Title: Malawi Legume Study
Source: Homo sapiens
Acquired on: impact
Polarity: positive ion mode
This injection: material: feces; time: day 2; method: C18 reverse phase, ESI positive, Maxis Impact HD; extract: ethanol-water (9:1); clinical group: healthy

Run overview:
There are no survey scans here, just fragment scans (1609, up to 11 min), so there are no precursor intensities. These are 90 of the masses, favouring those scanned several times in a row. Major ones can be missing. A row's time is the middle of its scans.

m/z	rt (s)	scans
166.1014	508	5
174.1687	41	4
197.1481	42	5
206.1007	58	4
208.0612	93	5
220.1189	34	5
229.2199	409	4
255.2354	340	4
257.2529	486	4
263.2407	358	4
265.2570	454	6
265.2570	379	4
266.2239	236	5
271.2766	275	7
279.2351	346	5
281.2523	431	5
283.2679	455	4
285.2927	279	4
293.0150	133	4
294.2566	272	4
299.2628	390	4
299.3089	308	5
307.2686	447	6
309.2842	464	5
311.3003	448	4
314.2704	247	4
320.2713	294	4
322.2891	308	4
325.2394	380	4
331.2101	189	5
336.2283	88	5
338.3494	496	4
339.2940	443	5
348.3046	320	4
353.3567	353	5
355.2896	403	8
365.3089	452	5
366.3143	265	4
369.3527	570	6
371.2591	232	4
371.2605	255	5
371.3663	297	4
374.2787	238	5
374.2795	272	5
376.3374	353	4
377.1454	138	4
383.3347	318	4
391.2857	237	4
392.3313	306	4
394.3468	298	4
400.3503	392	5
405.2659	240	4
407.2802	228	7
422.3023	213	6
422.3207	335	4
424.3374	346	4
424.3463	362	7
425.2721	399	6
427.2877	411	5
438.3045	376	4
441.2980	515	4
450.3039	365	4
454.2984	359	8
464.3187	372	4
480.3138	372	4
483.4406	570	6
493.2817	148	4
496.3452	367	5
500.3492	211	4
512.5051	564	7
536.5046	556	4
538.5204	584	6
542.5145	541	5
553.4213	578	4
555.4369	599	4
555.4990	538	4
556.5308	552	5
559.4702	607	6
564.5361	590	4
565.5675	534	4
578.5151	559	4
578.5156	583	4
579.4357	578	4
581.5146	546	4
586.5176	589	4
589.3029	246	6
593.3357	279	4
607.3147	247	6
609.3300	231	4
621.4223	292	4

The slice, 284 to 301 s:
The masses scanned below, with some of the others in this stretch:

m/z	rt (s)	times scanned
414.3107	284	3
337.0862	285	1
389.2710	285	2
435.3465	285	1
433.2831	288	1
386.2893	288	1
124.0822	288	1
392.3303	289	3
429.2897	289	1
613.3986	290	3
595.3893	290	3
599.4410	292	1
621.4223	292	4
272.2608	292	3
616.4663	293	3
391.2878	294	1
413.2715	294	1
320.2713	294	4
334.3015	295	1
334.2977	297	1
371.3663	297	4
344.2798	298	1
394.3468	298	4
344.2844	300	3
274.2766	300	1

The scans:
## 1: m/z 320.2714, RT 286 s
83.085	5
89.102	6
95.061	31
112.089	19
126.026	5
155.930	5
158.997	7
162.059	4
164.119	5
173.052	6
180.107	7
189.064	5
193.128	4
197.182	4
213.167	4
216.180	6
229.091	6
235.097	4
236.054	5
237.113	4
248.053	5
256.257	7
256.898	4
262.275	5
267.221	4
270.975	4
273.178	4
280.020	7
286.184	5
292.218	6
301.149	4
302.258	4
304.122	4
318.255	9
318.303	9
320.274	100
Neutral losses: H2O to 302.258. Low-mass fragments fit 95.061 C5H7N2+, 83.085 C6H11+. Formula candidates: C19H34N3O+, score 0.19.

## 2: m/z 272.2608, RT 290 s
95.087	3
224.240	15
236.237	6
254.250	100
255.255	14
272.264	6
Neutral losses: H2O to 254.250. Ion C16H34NO2+, likely [M+H]+ of C16H33NO2; structure open. This scan alone may not settle the call.

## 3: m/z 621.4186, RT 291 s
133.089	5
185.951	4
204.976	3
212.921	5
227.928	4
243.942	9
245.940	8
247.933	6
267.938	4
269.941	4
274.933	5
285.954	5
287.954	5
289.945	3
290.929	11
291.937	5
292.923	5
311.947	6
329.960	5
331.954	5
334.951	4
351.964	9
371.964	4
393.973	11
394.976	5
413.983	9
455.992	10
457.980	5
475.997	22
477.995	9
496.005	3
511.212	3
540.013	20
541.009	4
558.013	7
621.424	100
Ion formula C30H62NaO11+; adduct and structure open. Another ion of the same compound would help confirm this.

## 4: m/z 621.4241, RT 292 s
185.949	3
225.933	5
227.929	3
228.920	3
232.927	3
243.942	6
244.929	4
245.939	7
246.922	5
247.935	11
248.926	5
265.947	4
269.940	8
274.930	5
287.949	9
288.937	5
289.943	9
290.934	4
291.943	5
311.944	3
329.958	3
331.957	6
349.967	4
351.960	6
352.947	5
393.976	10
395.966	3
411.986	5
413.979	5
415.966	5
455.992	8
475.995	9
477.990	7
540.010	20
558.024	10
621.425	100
Ion formula probably C30H62NaO11+. Another ion of the same compound would help confirm this.

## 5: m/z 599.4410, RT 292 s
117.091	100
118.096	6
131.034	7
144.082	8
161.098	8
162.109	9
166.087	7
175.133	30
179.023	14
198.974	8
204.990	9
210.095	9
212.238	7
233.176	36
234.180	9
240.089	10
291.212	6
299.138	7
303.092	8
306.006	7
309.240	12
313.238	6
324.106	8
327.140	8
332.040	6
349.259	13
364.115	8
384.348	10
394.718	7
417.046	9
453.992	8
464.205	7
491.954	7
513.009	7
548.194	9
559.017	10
[M+H]+ of C30H62O11; best candidate, uncertain: PPG (10), CC(O)COC(C)COC(C)COC(C)COC(C)COC(C)COC(C)COC(C)COC(C)COC(C)CO. Class: Organooxygen compounds.
Chance of each structure for C30H62O11 [M+H]+:
0.63 PPG (10), CC(O)COC(C)COC(C)COC(C)COC(C)COC(C)COC(C)COC(C)COC(C)COC(C)CO
0.37 not listed

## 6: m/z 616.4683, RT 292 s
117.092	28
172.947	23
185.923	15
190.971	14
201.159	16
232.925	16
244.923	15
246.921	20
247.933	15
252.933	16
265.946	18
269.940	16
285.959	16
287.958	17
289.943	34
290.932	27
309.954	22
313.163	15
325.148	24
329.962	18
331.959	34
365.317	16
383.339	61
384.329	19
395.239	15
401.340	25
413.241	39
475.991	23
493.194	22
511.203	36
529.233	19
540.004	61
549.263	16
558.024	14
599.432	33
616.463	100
Elutes with scan 5, and together they fit one molecule, C30H62O11, as [M+H]+ there and [M+NH4]+ here. That would make the ion C30H66NO11+.

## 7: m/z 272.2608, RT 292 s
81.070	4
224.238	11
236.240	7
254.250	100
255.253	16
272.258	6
Neutral losses: H2O to 254.250. Ion formula C16H34NO2+; adduct and structure open. This scan alone may not settle the call.

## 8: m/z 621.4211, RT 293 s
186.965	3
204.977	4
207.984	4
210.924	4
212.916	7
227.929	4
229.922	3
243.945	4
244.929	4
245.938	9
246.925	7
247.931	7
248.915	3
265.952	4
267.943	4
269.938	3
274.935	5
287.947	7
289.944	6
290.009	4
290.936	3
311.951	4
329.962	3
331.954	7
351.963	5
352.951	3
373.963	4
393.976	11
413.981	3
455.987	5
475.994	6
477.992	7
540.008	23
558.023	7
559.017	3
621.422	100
Appears at about the same time as scan 5, and the two masses fit one molecule, C30H62O11, as [M+H]+ there and [M+Na]+ here. So this ion is probably C30H62NaO11+.

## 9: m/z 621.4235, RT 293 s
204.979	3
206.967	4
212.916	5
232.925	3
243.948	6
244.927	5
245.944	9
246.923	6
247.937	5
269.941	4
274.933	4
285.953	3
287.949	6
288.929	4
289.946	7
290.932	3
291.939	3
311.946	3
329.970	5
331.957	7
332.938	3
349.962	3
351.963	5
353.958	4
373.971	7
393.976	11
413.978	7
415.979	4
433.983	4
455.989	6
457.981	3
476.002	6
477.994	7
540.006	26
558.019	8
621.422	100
Elutes with scan 5, and the two masses fit one molecule, C30H62O11, as [M+H]+ there and [M+Na]+ here. That would make the ion C30H62NaO11+.

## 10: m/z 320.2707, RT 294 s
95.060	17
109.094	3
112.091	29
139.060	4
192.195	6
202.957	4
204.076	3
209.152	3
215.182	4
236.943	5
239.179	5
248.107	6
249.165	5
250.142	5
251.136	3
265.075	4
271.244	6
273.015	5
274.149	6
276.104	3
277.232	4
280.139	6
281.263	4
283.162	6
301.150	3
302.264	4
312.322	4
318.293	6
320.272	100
Ion C19H34N3O+, likely [M+H]+ of C19H33N3O; structure open.

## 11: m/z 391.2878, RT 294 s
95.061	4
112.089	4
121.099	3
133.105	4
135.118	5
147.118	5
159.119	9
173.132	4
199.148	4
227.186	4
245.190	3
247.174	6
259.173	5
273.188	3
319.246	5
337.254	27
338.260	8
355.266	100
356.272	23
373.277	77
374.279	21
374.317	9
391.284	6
Neutral losses: H2O to 373.277, 2 H2O to 355.266, 3 H2O to 337.254. Likely cholic acid, CC(CCC(=O)O)C1CCC2C3C(O)CC4CC(O)CCC4(C)C3CC(O)C12C or a close isomer (C24H40O5, [M+H-H2O]+). Class: Steroids and steroid derivatives.
Chance of each structure:
0.35 cholic acid, CC(CCC(=O)O)C1CCC2C3C(O)CC4CC(O)CCC4(C)C3CC(O)C12C as [M+H-H2O]+
0.04 CC(CCC(=O)O)C1CCC2C3CCC4CC(O)CCC4(C)C34OC4CC12C as [M+H]+
0.04 3beta-Hydroxy-11-oxo-5beta-cholan-24-oic Acid, CC(CCC(=O)O)C1CCC2C3CCC4CC(O)CCC4(C)C3C(=O)CC12C as [M+H]+
0.04 CC(CCC(=O)O)C1CCC2C3C(O)CC4CC(O)CCC4(C)C3C(O)CC12C as [M+H-H2O]+
0.04 3alpha,12alpha,15alpha-Trihydroxy-5beta-cholan-24-oic Acid, CC(CCC(=O)O)C1CC(O)C2C3CCC4CC(O)CCC4(C)C3CC(O)C12C as [M+H-H2O]+
0.49 not listed

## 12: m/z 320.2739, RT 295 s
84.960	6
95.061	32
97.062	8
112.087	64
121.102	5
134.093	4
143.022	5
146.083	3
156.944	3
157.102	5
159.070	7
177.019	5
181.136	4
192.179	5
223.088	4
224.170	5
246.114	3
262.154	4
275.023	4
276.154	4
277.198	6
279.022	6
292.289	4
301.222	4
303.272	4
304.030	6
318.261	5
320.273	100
Low-mass fragments fit 95.061 C5H7N2+.

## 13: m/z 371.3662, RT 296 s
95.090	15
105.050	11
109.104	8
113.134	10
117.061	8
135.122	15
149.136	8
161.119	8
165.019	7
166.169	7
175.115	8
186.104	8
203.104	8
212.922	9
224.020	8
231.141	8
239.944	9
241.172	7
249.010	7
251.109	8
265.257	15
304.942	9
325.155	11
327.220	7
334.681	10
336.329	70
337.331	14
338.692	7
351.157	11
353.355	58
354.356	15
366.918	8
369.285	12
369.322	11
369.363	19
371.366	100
Neutral losses: H2O to 353.355, H2O + NH3 to 336.329. Ion formula probably C22H47N2O2+. This scan alone may not settle the call.

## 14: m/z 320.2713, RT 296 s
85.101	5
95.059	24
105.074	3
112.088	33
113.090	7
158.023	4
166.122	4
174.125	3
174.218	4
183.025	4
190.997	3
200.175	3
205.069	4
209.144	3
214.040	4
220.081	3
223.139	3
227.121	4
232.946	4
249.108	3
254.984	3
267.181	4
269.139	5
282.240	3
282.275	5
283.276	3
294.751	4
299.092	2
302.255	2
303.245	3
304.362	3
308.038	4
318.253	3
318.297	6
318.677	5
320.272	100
Tentatively histamine-C14:1, CCCCC=CCCCCCCCC(=O)NCCc1ncc[nH]1 or a related isomer (C19H33N3O, [M+H]+).

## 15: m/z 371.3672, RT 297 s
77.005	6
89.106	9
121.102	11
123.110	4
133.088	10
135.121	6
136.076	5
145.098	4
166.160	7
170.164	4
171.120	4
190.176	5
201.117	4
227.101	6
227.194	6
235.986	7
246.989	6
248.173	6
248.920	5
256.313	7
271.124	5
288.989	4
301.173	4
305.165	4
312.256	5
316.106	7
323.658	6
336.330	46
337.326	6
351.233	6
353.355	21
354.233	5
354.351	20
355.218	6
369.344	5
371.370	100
Neutral losses: H2O to 353.355, H2O + NH3 to 336.330. Low-mass fragments fit 166.160 C11H20N+, 121.102 C9H13+, 89.106 C4H13N2+.

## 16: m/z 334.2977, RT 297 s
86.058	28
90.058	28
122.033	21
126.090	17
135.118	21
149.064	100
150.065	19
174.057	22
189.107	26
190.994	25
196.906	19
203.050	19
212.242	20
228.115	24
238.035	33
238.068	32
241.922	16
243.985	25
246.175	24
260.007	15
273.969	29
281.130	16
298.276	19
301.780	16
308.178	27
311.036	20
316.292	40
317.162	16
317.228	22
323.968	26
Neutral losses: 2 H2O to 298.276. Ion formula probably C18H40NO4+. Another ion of the same compound would help confirm this. Much of the strong signal is not assigned to this ion.

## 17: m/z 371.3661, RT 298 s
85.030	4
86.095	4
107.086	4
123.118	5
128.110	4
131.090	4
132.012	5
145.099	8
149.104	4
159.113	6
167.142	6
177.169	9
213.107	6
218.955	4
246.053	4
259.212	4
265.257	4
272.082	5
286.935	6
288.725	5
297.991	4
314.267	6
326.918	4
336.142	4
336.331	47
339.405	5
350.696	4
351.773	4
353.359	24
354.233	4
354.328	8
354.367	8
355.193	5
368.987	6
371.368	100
Low-mass fragments fit 123.118 C9H15+, 107.086 C8H11+, 86.095 C5H12N+, 85.030 C4H5O2+.

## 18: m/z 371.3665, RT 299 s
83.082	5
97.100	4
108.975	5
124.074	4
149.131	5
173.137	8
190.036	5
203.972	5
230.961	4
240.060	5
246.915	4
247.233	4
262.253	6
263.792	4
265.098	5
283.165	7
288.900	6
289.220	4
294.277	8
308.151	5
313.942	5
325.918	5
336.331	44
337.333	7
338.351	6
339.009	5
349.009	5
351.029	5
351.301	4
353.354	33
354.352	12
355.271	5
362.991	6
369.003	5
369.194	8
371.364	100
Neutral losses: H2O to 353.354, H2O + NH3 to 336.331. Ion formula probably C22H47N2O2+. This scan alone may not settle the call.

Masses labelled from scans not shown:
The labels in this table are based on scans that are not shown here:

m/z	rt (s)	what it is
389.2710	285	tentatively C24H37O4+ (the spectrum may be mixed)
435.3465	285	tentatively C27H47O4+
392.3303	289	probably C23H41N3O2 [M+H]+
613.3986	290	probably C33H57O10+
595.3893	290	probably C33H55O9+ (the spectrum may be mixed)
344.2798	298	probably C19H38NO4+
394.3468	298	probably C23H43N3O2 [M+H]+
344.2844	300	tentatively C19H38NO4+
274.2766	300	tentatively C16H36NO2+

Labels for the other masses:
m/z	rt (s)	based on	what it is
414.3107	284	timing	probably [M+Na]+ of the molecule that gives 392.3303 (C23H41N3O2)
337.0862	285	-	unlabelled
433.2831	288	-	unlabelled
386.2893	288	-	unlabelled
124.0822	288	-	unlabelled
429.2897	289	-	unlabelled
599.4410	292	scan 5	tentatively PPG (10), C30H62O11 [M+H]+, usually a lab contaminant
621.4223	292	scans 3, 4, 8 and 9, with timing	probably [M+Na]+ of the molecule that gives 599.4410 (tentatively PPG (10)), usually a lab contaminant
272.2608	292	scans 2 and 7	probably C16H33NO2 [M+H]+
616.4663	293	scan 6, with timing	probably [M+NH4]+ of the molecule that gives 599.4410 (tentatively PPG (10)), usually a lab contaminant
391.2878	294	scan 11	likely cholic acid or an isomer, C24H40O5 [M+H-H2O]+
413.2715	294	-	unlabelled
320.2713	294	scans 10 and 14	tentatively histamine-C14:1 or an isomer, C19H33N3O [M+H]+
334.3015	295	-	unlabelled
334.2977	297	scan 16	tentatively C18H40NO4+ (the spectrum may be mixed)
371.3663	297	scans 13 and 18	tentatively C22H47N2O2+

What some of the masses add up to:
- At 289 s, 2 masses probably come from one molecule, C23H41N3O2: 392.3303 [M+H]+ and 414.3107 [M+Na]+.
- At 292 s, 3 masses probably come from one molecule, tentatively PPG (10) (C30H62O11), usually a lab contaminant: 599.4410 [M+H]+, 621.4223 [M+Na]+ and 616.4663 [M+NH4]+.